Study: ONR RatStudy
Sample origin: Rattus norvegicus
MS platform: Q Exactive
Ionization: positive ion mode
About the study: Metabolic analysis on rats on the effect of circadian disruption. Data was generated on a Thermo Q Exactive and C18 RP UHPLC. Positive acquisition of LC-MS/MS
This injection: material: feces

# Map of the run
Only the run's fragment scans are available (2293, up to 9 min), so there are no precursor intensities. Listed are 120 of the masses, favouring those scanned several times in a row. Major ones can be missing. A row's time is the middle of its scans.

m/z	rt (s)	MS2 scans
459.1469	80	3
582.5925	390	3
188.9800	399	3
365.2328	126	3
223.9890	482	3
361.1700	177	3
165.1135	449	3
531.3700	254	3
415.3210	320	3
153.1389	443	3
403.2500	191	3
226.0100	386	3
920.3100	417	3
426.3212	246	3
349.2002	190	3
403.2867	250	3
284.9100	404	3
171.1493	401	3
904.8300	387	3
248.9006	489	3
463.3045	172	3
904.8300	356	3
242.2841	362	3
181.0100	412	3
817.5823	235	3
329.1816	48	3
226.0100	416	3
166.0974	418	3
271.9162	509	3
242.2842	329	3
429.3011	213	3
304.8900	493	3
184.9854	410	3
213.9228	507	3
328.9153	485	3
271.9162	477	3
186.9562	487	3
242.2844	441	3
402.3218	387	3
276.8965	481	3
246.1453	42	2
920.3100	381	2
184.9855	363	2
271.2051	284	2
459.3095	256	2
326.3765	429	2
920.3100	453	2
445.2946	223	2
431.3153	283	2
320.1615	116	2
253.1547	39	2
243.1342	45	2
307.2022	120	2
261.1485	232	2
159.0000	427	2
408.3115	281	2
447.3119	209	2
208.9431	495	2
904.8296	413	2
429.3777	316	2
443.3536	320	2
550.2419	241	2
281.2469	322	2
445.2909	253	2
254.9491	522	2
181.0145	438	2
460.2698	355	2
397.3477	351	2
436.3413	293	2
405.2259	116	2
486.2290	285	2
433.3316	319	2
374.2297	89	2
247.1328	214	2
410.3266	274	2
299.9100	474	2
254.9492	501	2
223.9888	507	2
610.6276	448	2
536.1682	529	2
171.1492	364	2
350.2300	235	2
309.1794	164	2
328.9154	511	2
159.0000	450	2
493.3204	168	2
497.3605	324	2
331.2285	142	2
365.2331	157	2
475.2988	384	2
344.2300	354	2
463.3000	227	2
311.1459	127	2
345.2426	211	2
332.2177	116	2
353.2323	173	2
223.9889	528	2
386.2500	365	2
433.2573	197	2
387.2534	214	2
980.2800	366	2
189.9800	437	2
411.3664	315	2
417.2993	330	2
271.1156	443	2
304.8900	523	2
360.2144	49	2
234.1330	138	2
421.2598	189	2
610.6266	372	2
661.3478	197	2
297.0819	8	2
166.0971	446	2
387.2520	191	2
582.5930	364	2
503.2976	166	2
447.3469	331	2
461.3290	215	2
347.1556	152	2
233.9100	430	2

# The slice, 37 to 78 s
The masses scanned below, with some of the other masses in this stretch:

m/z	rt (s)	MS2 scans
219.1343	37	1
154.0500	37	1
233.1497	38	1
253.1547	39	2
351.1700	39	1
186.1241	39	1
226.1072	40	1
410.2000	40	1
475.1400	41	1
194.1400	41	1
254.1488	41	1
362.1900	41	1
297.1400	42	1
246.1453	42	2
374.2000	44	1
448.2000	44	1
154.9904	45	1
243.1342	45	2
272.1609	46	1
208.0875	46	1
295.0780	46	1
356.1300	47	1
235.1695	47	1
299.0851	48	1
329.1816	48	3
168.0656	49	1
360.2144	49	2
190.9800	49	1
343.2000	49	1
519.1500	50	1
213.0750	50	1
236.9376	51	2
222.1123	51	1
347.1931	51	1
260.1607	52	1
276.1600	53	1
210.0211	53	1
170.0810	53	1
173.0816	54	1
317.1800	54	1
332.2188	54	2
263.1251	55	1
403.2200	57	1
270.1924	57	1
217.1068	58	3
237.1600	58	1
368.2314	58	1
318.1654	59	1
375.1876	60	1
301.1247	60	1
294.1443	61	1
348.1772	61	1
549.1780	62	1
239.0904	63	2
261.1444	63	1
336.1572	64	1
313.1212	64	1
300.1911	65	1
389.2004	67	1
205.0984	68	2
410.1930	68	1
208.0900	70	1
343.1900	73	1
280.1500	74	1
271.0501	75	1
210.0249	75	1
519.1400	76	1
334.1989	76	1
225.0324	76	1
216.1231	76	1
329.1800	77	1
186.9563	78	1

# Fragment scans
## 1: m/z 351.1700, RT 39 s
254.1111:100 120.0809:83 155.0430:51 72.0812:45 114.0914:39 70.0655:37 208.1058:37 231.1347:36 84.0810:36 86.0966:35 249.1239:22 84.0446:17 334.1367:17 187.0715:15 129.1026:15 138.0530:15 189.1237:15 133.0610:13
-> By mass alone: 120.0809 C8H10N+, 86.0966 C5H12N+, 84.0810 C5H10N+, 72.0812 C4H10N+, 70.0655 C4H8N+.

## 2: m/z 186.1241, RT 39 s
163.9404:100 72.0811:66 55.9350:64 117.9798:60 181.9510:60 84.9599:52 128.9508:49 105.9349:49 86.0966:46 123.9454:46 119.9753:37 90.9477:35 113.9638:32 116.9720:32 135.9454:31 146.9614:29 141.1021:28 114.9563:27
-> Precursor loses CH3NO to 141.1021. Tentative composition C8H16N3O2+. This scan alone may not settle the call. Some main peaks are unassigned, so the spectrum may be mixed.

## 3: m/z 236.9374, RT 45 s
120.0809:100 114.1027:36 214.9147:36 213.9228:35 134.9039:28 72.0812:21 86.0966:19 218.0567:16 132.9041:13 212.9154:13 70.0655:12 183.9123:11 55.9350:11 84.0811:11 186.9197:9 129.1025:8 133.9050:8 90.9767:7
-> Likely iron adduct ion: FeC4H7NO5S+. Estimated probability 0.80.

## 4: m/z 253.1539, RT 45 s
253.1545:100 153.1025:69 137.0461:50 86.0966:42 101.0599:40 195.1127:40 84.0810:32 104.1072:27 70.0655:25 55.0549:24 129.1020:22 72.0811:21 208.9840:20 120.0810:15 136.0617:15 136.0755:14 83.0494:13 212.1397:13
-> C13H21N2O3+; most likely C13H20N2O3 as [M+H]+. No structure assigned. Estimated probability 0.71.

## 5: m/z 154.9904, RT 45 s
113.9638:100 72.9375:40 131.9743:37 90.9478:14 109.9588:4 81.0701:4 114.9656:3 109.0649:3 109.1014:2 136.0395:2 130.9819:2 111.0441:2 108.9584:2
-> Likely inorganic or metal-containing ion. Estimated probability 0.80.

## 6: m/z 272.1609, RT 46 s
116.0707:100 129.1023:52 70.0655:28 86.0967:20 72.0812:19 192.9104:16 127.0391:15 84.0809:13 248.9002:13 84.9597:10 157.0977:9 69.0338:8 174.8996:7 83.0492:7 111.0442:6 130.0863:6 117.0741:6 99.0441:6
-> C12H22N3O4+; most likely C12H21N3O4 as [M+H]+. No structure assigned. Estimated probability 0.94.
Structure candidates for C12H21N3O4 [M+H]+, most likely first: Val-Gly-Pro, CC(C)C(N)C(=O)NCC(=O)N1CCCC1C(=O)O: 0.08 | Gly-Val-Pro, CC(C)C(NC(=O)CN)C(=O)N1CCCC1C(=O)O: 0.08 | none of these: 0.84

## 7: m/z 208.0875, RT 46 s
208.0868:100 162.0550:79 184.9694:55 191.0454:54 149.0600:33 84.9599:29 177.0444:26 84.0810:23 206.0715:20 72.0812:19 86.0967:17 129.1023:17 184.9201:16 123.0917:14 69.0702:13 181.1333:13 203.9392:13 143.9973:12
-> Precursor loses CH5N to 177.0444. By mass alone: 69.0702 C5H9+.

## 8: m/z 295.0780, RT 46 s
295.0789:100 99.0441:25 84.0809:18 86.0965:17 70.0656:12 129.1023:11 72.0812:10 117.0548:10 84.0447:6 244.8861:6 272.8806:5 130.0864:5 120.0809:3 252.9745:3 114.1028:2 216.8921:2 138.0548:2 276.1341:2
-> By mass alone: 117.0548 C5H9O3+, 86.0965 C5H12N+, 84.0809 C5H10N+, 72.0812 C4H10N+, 70.0656 C4H8N+. Tentative formulas, best first: C10H19N2O4S2+, score 0.14; C9H15N2O9+, score 0.09.

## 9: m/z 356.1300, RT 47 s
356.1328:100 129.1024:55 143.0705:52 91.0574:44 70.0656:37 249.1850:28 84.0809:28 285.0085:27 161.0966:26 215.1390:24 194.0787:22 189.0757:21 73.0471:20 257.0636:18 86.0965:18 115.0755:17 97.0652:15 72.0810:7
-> Precursor loses C6H10O5 to 194.0787. Tentative composition C14H23NNaO8+. Another ion of the same compound would help confirm this. Estimated probability 0.54.

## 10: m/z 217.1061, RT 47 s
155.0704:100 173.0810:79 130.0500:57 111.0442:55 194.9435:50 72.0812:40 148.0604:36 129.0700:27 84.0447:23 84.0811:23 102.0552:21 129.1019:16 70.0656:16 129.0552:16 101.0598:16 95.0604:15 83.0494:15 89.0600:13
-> Tentative composition C9H14N4NaO+.

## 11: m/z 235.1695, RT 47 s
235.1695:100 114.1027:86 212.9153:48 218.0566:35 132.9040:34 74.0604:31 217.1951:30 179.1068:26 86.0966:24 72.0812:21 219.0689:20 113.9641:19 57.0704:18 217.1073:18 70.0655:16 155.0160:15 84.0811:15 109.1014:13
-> Precursor loses C4H8 to 179.1068. By mass alone: 86.0966 C5H12N+, 84.0811 C5H10N+, 72.0812 C4H10N+, 70.0655 C4H8N+, 57.0704 C4H9+.

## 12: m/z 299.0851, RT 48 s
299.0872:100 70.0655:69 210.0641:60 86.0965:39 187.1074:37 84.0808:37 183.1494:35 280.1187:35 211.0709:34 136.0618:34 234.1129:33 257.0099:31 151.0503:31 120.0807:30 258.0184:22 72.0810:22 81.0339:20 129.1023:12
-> C12H15N2O7+; most likely C12H14N2O7 as [M+H]+. No structure assigned. Estimated probability 0.74.
Structure candidates for C12H14N2O7 [M+H]+, most likely first: O=C(O)C1=NC(C(=O)O)CC(C=CNC(CO)C(=O)O)=C1 (in silico): 0.22 | none of these: 0.78

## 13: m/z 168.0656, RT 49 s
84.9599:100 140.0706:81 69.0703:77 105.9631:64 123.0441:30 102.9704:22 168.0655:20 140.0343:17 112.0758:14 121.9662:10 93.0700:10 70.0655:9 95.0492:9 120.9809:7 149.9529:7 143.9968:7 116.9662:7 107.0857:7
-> Precursor loses CO to 140.0706, C2H4 to 140.0343, CH3NO to 123.0441. Tentative composition C8H10NO3+. Estimated probability 0.50.

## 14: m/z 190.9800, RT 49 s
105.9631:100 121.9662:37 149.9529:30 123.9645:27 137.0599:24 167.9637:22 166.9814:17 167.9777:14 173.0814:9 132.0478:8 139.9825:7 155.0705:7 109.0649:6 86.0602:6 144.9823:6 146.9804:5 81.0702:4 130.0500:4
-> Likely inorganic or metal-containing ion. Estimated probability 0.80.

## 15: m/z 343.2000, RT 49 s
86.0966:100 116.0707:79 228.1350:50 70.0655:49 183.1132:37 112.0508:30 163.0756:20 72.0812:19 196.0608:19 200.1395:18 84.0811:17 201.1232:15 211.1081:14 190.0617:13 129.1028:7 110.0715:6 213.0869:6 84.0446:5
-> By mass alone: 116.0707 C5H10NO2+, 86.0966 C5H12N+, 84.0811 C5H10N+, 72.0812 C4H10N+, 70.0655 C4H8N+.

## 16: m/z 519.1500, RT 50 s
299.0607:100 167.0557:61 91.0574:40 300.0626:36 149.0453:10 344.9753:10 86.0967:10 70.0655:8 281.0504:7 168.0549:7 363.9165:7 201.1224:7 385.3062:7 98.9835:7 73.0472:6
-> Likely siloxane background ion. Estimated probability 0.95.

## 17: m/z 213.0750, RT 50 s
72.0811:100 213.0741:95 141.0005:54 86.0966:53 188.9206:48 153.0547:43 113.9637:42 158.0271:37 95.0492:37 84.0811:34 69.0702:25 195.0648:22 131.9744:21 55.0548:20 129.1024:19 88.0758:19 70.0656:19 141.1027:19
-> Precursor loses H2O to 195.0648, C2H4O2 to 153.0547. By mass alone: 70.0656 C4H8N+, 69.0702 C5H9+, 55.0548 C4H7+.

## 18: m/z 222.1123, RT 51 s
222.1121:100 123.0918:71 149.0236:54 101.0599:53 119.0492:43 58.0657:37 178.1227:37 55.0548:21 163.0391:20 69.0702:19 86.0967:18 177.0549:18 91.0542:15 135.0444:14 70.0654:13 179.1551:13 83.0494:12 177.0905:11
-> Precursor loses CO2 to 178.1227, CH3NO to 177.0905, C2H7N to 177.0549, C3H9N to 163.0391. C12H16NO3+; most likely C12H15NO3 as [M+H]+. No structure assigned. Estimated probability 0.83.

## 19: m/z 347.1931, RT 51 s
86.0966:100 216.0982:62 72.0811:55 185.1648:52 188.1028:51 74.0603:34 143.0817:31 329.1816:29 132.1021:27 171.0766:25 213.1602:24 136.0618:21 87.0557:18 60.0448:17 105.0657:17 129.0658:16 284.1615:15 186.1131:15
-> Precursor loses H2O to 329.1816. [M+H]+ of C14H26N4O6; a weak lead is Ser-Gln-Ile, CCC(C)C(NC(=O)C(CCC(N)=O)NC(=O)C(N)CO)C(=O)O or something close to it. Estimated probability 0.51.
Structure candidates for C14H26N4O6 [M+H]+, most likely first: Ser-Gln-Ile, CCC(C)C(NC(=O)C(CCC(N)=O)NC(=O)C(N)CO)C(=O)O: 0.12 | Gln-Ser-Ile, CCC(C)C(NC(=O)C(CO)NC(=O)C(N)CCC(N)=O)C(=O)O: 0.05 | Ser-Gln-Leu, CC(C)CC(NC(=O)C(CCC(N)=O)NC(=O)C(N)CO)C(=O)O: 0.04 | Gln-Ser-Leu, CC(C)CC(NC(=O)C(CO)NC(=O)C(N)CCC(N)=O)C(=O)O: 0.03 | none of these: 0.76

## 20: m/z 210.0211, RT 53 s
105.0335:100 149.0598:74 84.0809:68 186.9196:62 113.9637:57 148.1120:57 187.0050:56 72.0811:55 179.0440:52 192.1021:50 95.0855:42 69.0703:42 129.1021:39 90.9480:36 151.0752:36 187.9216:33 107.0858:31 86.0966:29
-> Unknown.

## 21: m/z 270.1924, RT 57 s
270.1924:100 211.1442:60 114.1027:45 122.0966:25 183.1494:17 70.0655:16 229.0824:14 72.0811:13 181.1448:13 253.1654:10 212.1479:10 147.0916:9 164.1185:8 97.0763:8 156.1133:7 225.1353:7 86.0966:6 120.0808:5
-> C12H24N5O2+; most likely C12H23N5O2 as [M+H]+. No structure assigned. Estimated probability 0.78.
Structure candidates for C12H23N5O2 [M+H]+, most likely first: cyclo(L-Leu-Arg), CC(C)CC1NC(=O)C(CCCNC(=N)N)NC1=O: 0.32 | CCC(C)C1NC(=O)C(CCCNC(=N)N)NC1=O (in silico): 0.03 | none of these: 0.65

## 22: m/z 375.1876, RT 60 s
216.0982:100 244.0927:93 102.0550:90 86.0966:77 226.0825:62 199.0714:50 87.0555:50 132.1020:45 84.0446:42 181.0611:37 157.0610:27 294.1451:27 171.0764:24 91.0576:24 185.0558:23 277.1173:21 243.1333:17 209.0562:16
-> C15H27N4O7+; most likely C15H26N4O7 as [M+H]+. No structure assigned. Estimated probability 0.97.
Structure candidates for C15H26N4O7 [M+H]+, most likely first: Asn-Glu-Ile, CCC(C)C(NC(=O)C(CCC(=O)O)NC(=O)C(N)CC(N)=O)C(=O)O: 0.09 | Asn-Glu-Leu, CC(C)CC(NC(=O)C(CCC(=O)O)NC(=O)C(N)CC(N)=O)C(=O)O: 0.06 | none of these: 0.85

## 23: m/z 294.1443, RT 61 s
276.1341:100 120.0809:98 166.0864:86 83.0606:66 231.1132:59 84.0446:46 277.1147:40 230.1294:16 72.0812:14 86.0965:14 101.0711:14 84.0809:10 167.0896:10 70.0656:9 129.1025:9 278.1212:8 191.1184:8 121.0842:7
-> The ion is C14H20N3O4+. Estimated probability 1.00.

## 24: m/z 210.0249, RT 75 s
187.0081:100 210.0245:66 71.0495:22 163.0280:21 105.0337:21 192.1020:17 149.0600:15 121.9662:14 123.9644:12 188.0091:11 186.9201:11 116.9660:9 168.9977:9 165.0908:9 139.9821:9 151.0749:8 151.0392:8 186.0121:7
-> No annotation.

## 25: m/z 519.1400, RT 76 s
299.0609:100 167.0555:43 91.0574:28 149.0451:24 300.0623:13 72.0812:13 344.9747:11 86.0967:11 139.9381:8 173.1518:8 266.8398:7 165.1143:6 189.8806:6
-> Likely siloxane background ion. Estimated probability 0.95.

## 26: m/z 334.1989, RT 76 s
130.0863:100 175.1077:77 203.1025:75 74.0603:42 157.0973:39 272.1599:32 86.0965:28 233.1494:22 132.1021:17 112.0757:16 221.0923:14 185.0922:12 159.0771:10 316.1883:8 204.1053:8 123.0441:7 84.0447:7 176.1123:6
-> Tentative composition C14H28N3O6+. This scan alone may not settle the call. Estimated probability 0.57.
Structure candidates for C14H27N3O6 [M+H]+, most likely first: Thr-Thr-Leu, CC(C)CC(NC(=O)C(NC(=O)C(N)C(C)O)C(C)O)C(=O)O: 0.10 | Thr-Thr-Ile, CCC(C)C(NC(=O)C(NC(=O)C(N)C(C)O)C(C)O)C(=O)O: 0.04 | none of these: 0.86

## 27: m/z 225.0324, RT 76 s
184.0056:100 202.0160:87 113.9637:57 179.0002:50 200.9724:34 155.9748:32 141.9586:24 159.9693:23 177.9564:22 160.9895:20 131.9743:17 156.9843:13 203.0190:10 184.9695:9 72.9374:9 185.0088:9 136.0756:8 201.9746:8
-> Likely iron adduct ion: FeC8H13N2O2+. This scan alone may not settle the call. Estimated probability 0.84.

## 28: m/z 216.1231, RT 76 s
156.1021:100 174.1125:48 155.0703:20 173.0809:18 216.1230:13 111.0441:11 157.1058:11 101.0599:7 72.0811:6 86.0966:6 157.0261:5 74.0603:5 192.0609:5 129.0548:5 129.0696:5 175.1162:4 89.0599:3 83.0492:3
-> Precursor loses C2H2O to 174.1125, C2H4O2 to 156.1021. C10H18NO4+; most likely C10H17NO4 as [M+H]+. No structure assigned. Estimated probability 0.87.

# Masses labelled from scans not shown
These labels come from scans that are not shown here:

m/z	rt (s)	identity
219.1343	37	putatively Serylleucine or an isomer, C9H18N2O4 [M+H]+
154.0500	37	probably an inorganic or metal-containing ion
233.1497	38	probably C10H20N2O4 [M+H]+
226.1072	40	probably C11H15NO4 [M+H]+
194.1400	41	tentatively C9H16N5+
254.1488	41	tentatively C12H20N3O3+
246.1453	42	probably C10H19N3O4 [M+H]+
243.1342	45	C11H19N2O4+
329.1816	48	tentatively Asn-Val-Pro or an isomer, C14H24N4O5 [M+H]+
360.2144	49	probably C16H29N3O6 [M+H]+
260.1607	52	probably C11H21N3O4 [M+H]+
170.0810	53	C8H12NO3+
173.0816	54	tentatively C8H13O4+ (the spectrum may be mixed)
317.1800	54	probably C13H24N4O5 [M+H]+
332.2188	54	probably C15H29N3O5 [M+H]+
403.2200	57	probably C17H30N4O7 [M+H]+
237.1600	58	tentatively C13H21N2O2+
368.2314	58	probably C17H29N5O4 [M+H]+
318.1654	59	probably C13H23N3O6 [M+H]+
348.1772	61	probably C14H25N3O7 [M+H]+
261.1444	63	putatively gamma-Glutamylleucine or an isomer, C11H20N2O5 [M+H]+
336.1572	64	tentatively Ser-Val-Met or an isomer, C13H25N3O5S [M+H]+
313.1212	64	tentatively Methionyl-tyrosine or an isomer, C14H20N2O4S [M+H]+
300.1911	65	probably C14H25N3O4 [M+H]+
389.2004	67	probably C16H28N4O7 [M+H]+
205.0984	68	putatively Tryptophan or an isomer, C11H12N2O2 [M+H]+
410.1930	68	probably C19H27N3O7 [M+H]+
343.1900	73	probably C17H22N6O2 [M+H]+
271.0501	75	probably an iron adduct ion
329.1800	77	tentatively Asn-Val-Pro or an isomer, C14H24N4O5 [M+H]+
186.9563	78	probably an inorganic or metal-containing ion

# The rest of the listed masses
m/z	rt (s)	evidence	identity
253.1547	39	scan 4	probably C13H20N2O3 [M+H]+
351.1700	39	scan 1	no label
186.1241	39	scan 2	tentatively C8H16N3O2+ (the spectrum may be mixed)
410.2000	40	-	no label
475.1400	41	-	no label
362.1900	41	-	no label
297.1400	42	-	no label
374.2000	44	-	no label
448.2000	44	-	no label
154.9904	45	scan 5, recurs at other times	probably an inorganic or metal-containing ion (perhaps background, or a peak's tail)
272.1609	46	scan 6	probably C12H21N3O4 [M+H]+
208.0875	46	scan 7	no label
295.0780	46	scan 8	no label
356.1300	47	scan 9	tentatively C14H23NNaO8+
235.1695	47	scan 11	no label
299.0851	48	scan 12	probably C12H14N2O7 [M+H]+
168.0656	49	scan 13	tentatively C8H10NO3+
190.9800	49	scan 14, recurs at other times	probably an inorganic or metal-containing ion (perhaps background, or a peak's tail)
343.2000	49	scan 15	no label
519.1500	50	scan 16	probably a siloxane background ion
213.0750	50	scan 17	no label
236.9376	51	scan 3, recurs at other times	probably an iron adduct ion (perhaps background, or a peak's tail)
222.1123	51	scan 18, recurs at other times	probably C12H15NO3 [M+H]+ (perhaps background, or a peak's tail)
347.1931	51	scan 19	tentatively Ser-Gln-Ile or an isomer, C14H26N4O6 [M+H]+
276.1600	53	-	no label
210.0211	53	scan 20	no label
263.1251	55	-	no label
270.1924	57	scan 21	probably C12H23N5O2 [M+H]+
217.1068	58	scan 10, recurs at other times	tentatively C9H14N4NaO+ (perhaps background, or a peak's tail)
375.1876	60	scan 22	probably C15H26N4O7 [M+H]+
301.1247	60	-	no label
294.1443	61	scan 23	C14H20N3O4+
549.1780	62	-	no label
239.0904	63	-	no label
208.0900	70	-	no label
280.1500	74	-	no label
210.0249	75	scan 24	no label
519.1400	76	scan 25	probably a siloxane background ion
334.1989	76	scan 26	tentatively C14H28N3O6+
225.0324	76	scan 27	probably an iron adduct ion
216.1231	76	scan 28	probably C10H17NO4 [M+H]+